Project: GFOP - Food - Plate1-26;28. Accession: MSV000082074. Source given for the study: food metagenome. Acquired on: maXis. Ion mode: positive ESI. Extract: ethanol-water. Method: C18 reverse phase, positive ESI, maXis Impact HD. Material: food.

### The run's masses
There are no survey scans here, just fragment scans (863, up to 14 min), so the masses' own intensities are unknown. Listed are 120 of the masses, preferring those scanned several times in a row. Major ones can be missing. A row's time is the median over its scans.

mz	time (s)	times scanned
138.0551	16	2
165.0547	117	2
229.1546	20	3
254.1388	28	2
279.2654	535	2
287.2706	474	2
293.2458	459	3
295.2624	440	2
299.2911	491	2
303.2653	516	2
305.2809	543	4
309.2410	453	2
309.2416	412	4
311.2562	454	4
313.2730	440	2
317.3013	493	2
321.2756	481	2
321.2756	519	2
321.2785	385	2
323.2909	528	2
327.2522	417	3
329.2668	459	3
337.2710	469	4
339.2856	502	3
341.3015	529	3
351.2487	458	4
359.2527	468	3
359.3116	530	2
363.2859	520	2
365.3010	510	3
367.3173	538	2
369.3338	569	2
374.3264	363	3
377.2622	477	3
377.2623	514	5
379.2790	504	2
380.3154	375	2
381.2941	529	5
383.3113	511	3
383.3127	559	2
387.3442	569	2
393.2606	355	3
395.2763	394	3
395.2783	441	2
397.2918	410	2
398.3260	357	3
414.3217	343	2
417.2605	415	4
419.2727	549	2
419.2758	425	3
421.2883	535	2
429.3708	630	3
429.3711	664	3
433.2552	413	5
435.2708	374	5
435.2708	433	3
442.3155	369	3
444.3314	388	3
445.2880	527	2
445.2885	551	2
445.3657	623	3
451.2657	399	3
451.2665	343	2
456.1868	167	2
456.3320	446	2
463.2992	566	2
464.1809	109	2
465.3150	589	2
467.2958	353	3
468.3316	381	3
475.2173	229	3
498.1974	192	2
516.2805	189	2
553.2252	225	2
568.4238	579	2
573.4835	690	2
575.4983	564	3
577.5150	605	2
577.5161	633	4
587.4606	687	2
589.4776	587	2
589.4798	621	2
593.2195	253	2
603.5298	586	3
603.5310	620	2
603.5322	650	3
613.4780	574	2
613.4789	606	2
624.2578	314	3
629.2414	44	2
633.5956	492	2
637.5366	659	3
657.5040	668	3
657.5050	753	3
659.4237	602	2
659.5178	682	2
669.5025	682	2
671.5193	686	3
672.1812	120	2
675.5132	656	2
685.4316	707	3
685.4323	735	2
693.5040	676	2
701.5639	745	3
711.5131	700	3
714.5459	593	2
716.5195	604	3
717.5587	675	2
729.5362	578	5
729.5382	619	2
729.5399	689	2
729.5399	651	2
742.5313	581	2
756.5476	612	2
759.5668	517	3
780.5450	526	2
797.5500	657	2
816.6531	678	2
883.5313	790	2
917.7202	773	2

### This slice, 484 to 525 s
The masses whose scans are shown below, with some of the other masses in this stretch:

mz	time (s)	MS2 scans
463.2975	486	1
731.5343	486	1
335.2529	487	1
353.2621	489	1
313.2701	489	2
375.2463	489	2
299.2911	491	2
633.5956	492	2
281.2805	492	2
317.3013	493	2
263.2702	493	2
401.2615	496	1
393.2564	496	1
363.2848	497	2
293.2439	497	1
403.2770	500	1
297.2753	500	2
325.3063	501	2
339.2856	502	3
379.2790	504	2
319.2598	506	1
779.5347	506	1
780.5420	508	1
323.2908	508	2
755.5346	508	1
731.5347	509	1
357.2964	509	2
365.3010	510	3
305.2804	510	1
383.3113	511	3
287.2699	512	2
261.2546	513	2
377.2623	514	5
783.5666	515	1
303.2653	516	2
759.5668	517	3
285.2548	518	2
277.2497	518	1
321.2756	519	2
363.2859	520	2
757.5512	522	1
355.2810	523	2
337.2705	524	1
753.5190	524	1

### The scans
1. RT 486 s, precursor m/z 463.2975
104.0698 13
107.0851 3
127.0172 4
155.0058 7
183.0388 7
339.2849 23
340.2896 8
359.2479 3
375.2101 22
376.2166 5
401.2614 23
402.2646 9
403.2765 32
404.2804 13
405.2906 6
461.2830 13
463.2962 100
Mass differences fit C2H4O2 to 403.2765. By mass alone: 104.0698 C4H10NO2+. Formula: undetermined. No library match.

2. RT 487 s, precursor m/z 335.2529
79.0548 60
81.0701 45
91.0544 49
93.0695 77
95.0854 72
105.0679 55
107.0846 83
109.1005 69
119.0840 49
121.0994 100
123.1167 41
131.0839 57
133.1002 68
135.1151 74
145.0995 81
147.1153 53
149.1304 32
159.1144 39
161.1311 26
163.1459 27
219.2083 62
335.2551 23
By mass alone: 81.0701 C6H9+, 79.0548 C6H7+. Formula: undetermined. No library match.

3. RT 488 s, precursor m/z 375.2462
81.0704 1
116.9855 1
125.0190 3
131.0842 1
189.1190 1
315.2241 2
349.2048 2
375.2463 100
Ion formula probably C21H36NaO4+. This scan alone may not settle the call.

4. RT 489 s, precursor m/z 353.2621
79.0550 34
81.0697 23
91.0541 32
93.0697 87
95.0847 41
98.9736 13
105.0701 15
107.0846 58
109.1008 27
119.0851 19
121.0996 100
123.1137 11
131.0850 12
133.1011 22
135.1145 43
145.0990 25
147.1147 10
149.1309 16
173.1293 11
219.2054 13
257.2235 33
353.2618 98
By mass alone: 79.0550 C6H7+. Formula: undetermined. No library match.

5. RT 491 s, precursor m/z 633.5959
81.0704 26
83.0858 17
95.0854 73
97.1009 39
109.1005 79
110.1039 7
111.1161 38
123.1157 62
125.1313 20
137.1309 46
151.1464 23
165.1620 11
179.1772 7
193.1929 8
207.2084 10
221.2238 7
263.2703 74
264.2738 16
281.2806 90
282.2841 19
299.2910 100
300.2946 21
By mass alone: 125.1313 C9H17+, 111.1161 C8H15+, 97.1009 C7H13+, 83.0858 C6H11+, 81.0704 C6H9+. Formula: undetermined. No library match.

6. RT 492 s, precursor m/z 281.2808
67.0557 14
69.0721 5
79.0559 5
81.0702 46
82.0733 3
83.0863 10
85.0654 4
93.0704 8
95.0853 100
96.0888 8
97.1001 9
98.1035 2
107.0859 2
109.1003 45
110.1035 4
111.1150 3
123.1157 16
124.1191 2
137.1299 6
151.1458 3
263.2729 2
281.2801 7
Ion C19H37O+, likely [M+H]+ of C19H36O; structure open.
Peaks: 67.0557 = C5H7+; 79.0559 = C6H7+; 81.0702 = C6H9+; 83.0863 = C6H11+; 85.0654 = C5H9O+; 93.0704 = C7H9+; 95.0853 = C7H11+; 97.1001 = C7H13+; 109.1003 = C8H13+; 123.1157 = C9H15+

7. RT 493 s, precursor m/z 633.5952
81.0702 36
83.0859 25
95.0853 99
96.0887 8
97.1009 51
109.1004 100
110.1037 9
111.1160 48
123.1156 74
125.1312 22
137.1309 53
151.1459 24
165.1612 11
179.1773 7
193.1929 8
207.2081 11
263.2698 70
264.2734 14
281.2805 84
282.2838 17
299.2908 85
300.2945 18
By mass alone: 125.1312 C9H17+, 111.1160 C8H15+, 97.1009 C7H13+, 83.0859 C6H11+, 81.0702 C6H9+. Formula: undetermined. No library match.

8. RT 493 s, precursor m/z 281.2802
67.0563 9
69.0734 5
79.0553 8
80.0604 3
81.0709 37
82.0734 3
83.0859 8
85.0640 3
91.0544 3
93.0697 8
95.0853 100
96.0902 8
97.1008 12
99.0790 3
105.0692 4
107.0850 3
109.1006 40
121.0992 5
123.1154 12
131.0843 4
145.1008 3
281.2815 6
Ion C19H37O+, likely [M+H]+ of C19H36O; structure open.
Peaks: 79.0553 = C6H7+; 81.0709 = C6H9+; 83.0859 = C6H11+; 93.0697 = C7H9+; 95.0853 = C7H11+; 97.1008 = C7H13+; 109.1006 = C8H13+; 123.1154 = C9H15+; 281.2815 = precursor

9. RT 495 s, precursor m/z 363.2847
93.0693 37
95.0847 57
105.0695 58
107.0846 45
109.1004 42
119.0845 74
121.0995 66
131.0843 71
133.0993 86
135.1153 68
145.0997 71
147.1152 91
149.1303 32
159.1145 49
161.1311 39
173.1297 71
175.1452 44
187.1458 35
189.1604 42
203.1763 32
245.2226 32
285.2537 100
Composition C23H39O3+; not identified further.
Peaks: 93.0693 = C7H9+; 95.0847 = C7H11+; 105.0695 = C8H9+; 107.0846 = C8H11+; 109.1004 = C8H13+; 119.0845 = C9H11+; 121.0995 = C9H13+; 131.0843 = C10H11+; 135.1153 = C10H15+; 145.0997 = C11H13+; 147.1152 = C11H15+; 161.1311 = C12H17+

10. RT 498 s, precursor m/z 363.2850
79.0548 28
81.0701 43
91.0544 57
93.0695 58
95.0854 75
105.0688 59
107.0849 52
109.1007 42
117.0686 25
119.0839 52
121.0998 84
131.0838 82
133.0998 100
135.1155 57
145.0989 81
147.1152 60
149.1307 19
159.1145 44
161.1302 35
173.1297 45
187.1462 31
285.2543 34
Ion formula probably C23H39O3+.
Peaks: 79.0548 = C6H7+; 81.0701 = C6H9+; 91.0544 = C7H7+; 93.0695 = C7H9+; 95.0854 = C7H11+; 105.0688 = C8H9+; 107.0849 = C8H11+; 109.1007 = C8H13+; 117.0686 = C9H9+; 119.0839 = C9H11+; 121.0998 = C9H13+; 131.0838 = C10H11+; 133.0998 = C10H13+; 135.1155 = C10H15+; 147.1152 = C11H15+; 187.1462 = C14H19+

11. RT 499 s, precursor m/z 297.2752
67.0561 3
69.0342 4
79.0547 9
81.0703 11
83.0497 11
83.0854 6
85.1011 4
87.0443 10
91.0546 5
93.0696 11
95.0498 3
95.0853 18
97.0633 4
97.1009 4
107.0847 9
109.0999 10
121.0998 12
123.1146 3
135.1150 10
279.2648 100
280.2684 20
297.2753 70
Mass differences fit H2O to 279.2648. By mass alone: 87.0443 C4H7O2+, 83.0854 C6H11+, 81.0703 C6H9+, 79.0547 C6H7+. Formula: undetermined. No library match.

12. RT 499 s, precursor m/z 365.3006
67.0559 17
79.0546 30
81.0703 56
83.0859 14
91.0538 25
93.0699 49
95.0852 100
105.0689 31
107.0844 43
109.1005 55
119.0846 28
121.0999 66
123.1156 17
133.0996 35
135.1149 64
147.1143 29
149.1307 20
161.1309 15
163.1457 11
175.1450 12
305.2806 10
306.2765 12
Mass differences fit C2H4O2 to 305.2806. By mass alone: 83.0859 C6H11+, 81.0703 C6H9+, 79.0546 C6H7+, 67.0559 C5H7+. Formula: undetermined. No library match.

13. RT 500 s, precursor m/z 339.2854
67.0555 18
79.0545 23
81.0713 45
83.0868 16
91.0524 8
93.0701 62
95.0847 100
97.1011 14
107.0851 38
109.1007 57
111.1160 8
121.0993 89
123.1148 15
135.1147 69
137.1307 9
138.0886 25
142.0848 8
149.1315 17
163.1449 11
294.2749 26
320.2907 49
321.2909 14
Ion C21H39O3+, likely [M+H-H2O]+ of C21H40O4; structure open.
Peaks: 67.0555 = C5H7+; 79.0545 = C6H7+; 81.0713 = C6H9+; 83.0868 = C6H11+; 93.0701 = C7H9+; 95.0847 = C7H11+; 97.1011 = C7H13+; 107.0851 = C8H11+; 109.1007 = C8H13+; 111.1160 = C8H15+; 149.1315 = C11H17+

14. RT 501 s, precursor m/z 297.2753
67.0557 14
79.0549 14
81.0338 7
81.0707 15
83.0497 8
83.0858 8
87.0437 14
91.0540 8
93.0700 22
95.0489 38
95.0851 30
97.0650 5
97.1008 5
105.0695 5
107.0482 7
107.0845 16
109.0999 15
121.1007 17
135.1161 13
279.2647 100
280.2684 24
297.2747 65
Mass differences fit H2O to 279.2647. By mass alone: 97.1008 C7H13+, 87.0437 C4H7O2+, 83.0858 C6H11+, 81.0707 C6H9+, 79.0549 C6H7+, 67.0557 C5H7+. Formula: undetermined. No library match.

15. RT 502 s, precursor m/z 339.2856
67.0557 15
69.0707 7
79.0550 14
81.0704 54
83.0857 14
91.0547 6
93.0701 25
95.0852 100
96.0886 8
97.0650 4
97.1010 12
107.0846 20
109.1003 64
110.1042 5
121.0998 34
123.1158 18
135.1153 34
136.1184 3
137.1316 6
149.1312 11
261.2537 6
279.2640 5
Ion C21H39O3+, likely [M+H-H2O]+ of C21H40O4; structure open.
Peaks: 67.0557 = C5H7+; 69.0707 = C5H9+; 79.0550 = C6H7+; 81.0704 = C6H9+; 83.0857 = C6H11+; 91.0547 = C7H7+; 93.0701 = C7H9+; 95.0852 = C7H11+; 97.0650 = C6H9O+; 97.1010 = C7H13+; 107.0846 = C8H11+; 109.1003 = C8H13+; 121.0998 = C9H13+; 123.1158 = C9H15+; 135.1153 = C10H15+; 137.1316 = C10H17+; 149.1312 = C11H17+

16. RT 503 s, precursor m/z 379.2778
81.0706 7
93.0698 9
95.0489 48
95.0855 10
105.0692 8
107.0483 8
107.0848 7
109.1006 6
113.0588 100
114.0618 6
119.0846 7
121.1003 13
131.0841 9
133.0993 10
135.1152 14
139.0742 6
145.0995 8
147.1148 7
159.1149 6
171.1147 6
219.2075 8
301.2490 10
Appears at about the same time as scan 13, and the two masses fit one molecule, C21H40O4, as [M+H-H2O]+ there and [M+Na]+ here. The ion is then C21H40NaO4+.
Peaks: 81.0706 = C6H9+; 93.0698 = C7H9+; 95.0489 = C6H7O+; 95.0855 = C7H11+; 109.1006 = C8H13+; 301.2490 = C19H34NaO+

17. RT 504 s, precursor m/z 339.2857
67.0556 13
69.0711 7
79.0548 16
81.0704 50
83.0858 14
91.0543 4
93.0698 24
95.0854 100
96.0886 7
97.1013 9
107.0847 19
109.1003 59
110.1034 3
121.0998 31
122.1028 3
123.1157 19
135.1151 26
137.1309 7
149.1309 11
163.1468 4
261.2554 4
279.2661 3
Ion C21H39O3+, likely [M+H-H2O]+ of C21H40O4; structure open.
Peaks: 67.0556 = C5H7+; 69.0711 = C5H9+; 79.0548 = C6H7+; 81.0704 = C6H9+; 83.0858 = C6H11+; 91.0543 = C7H7+; 93.0698 = C7H9+; 95.0854 = C7H11+; 97.1013 = C7H13+; 107.0847 = C8H11+; 109.1003 = C8H13+; 121.0998 = C9H13+; 123.1157 = C9H15+; 135.1151 = C10H15+; 137.1309 = C10H17+; 149.1309 = C11H17+

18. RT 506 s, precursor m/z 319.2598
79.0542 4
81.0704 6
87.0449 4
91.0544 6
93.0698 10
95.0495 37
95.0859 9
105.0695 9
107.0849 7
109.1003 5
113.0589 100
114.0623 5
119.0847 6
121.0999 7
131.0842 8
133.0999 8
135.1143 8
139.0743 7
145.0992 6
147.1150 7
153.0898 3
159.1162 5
Ion formula probably C21H35O2+. This scan alone may not settle the call.
Peaks: 79.0542 = C6H7+; 81.0704 = C6H9+; 91.0544 = C7H7+; 93.0698 = C7H9+; 95.0495 = C6H7O+; 95.0859 = C7H11+; 105.0695 = C8H9+; 107.0849 = C8H11+; 109.1003 = C8H13+; 113.0589 = C6H9O2+; 119.0847 = C9H11+; 121.0999 = C9H13+; 131.0842 = C10H11+; 133.0999 = C10H13+; 139.0743 = C8H11O2+; 159.1162 = C12H15+

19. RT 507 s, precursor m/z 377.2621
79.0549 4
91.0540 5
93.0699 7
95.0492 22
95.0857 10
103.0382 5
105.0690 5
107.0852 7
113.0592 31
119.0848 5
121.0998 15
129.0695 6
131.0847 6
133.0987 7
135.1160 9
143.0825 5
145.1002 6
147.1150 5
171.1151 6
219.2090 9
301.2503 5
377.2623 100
By mass alone: 103.0382 C4H7O3+, 79.0549 C6H7+. Candidate ion formulas, none certain: C18H37N2O6+ 0.10. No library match.

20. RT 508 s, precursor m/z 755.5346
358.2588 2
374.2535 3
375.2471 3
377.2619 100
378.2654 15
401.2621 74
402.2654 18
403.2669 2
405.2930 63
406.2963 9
Ion formula probably C41H76N2O8P+.

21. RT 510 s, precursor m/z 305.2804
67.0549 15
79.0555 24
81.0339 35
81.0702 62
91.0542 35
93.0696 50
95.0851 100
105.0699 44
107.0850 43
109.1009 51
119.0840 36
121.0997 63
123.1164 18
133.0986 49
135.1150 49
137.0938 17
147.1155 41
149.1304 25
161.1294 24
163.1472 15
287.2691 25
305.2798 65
Mass differences fit H2O to 287.2691. Candidate ion formulas, none certain: C21H37O+ 0.64; C16H37N2O3+ 0.11. Under C21H37O+: assigned product ions: 163.1472 C12H19+, 147.1155 C11H15+, 123.1164 C9H15+, 121.0997 C9H13+, 119.0840 C9H11+, 109.1009 C8H13+, 107.0850 C8H11+, 105.0699 C8H9+, 95.0851 C7H11+, 93.0696 C7H9+, 91.0542 C7H7+, 81.0702 C6H9+, 81.0339 C5H5O+, 79.0555 C6H7+, 67.0549 C5H7+. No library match.

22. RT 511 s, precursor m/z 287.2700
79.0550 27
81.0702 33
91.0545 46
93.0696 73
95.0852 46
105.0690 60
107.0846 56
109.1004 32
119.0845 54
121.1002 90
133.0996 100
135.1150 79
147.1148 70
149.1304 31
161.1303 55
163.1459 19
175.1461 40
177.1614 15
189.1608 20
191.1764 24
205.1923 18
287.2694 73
By mass alone: 81.0702 C6H9+, 79.0550 C6H7+. Formula: undetermined. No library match.

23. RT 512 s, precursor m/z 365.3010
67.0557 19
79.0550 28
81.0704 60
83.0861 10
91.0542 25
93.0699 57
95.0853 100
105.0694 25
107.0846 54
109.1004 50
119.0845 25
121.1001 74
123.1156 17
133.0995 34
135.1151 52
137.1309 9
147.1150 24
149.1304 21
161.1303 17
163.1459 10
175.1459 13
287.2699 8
Ion formula probably C23H41O3+. This ion alone may not settle the call.
Peaks: 67.0557 = C5H7+; 79.0550 = C6H7+; 81.0704 = C6H9+; 83.0861 = C6H11+; 91.0542 = C7H7+; 93.0699 = C7H9+; 95.0853 = C7H11+; 105.0694 = C8H9+; 107.0846 = C8H11+; 109.1004 = C8H13+; 119.0845 = C9H11+; 121.1001 = C9H13+; 123.1156 = C9H15+; 135.1151 = C10H15+; 137.1309 = C10H17+

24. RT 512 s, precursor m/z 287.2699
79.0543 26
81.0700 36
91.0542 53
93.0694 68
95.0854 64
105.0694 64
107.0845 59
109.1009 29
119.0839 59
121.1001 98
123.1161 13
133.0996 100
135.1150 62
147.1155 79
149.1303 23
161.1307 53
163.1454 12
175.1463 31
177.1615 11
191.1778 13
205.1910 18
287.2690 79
Candidate ion formulas, none certain: C21H35+ 0.16. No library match.

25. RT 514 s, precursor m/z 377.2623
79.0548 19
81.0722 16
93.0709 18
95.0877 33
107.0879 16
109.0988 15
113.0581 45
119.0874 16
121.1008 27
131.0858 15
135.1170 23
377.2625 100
Ion formula probably C21H38NaO4+. This spectrum alone may not be enough to confirm it.
Peaks: 79.0548 = C6H7+; 93.0709 = C7H9+; 121.1008 = C9H13+; 131.0858 = C10H11+; 135.1170 = C10H15+; 377.2625 = precursor

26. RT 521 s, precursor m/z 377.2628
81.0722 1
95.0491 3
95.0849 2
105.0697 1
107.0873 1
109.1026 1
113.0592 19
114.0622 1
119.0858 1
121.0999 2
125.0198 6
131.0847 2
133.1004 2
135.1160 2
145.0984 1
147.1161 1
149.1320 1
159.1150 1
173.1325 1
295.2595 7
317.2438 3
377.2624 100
Ion formula probably C21H38NaO4+.
Possible structures for C21H38O4 [M+Na]+ (probability): CCCCCCC=CCCCCCCCC(=O)CC(O)COC(C)=O (in silico): 0.13; not listed: 0.87
Peaks: 95.0491 = C6H7O+; 95.0849 = C7H11+; 105.0697 = C8H9+; 109.1026 = C8H13+; 113.0592 = C6H9O2+; 119.0858 = C9H11+; 125.0198 = C4H6NaO3+; 149.1320 = C11H17+; 173.1325 = C13H17+; 295.2595 = C17H36NaO2+; 317.2438 = C19H34NaO2+; 377.2624 = precursor

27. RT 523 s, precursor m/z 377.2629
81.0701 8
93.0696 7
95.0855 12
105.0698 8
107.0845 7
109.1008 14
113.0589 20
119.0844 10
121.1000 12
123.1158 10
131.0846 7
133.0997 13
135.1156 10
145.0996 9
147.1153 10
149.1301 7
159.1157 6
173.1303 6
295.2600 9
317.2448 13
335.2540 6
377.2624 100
Ion formula probably C21H38NaO4+. This spectrum alone may not be enough to confirm it.
Peaks: 81.0701 = C6H9+; 93.0696 = C7H9+; 95.0855 = C7H11+; 105.0698 = C8H9+; 109.1008 = C8H13+; 317.2448 = C19H34NaO2+; 335.2540 = C19H36NaO3+; 377.2624 = precursor

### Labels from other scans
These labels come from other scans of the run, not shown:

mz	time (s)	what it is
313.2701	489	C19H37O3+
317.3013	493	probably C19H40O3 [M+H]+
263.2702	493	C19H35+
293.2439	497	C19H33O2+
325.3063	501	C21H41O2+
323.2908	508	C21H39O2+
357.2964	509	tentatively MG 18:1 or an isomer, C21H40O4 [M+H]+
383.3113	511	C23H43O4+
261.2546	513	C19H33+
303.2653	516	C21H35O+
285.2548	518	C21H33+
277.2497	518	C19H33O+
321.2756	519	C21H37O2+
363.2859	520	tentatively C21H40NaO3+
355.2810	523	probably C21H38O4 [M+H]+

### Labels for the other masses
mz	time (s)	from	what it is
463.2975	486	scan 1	not assigned
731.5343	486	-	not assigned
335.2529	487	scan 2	not assigned
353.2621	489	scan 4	not assigned
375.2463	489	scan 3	tentatively C21H36NaO4+
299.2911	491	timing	probably [M+H-H2O]+ of the molecule that gives 317.3013 (C19H40O3)
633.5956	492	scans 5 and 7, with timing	probably [2M+H]+ of the molecule that gives 317.3013 (C19H40O3)
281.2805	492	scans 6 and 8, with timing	probably [M+H-2H2O]+ of the molecule that gives 317.3013 (C19H40O3)
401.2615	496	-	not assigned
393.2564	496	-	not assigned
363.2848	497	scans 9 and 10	C23H39O3+
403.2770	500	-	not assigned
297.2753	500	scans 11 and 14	not assigned
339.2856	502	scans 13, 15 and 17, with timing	probably [M+H-H2O]+ of the molecule that gives 379.2790 (C21H40O4)
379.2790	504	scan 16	probably C21H40O4 [M+Na]+
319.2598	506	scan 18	tentatively C21H35O2+
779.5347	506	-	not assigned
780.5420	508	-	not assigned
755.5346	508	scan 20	tentatively C41H76N2O8P+
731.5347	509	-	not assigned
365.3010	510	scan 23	tentatively C23H41O3+
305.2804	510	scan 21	not assigned
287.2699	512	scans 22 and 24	not assigned
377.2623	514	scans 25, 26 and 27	tentatively C21H38NaO4+
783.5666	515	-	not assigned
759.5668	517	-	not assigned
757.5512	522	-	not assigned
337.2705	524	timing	probably [M+H-H2O]+ of the molecule that gives 355.2810 (C21H38O4)
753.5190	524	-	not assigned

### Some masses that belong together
- At 493 s, 4 masses probably come from one molecule, C19H40O3: 317.3013 [M+H]+, 299.2911 [M+H-H2O]+, 281.2805 [M+H-2H2O]+ and 633.5956 [2M+H]+.
- At 504 s, 2 masses probably come from one molecule, C21H40O4: 379.2790 [M+Na]+ and 339.2856 [M+H-H2O]+.
- At 523 s, 2 masses probably come from one molecule, C21H38O4: 355.2810 [M+H]+ and 337.2705 [M+H-H2O]+.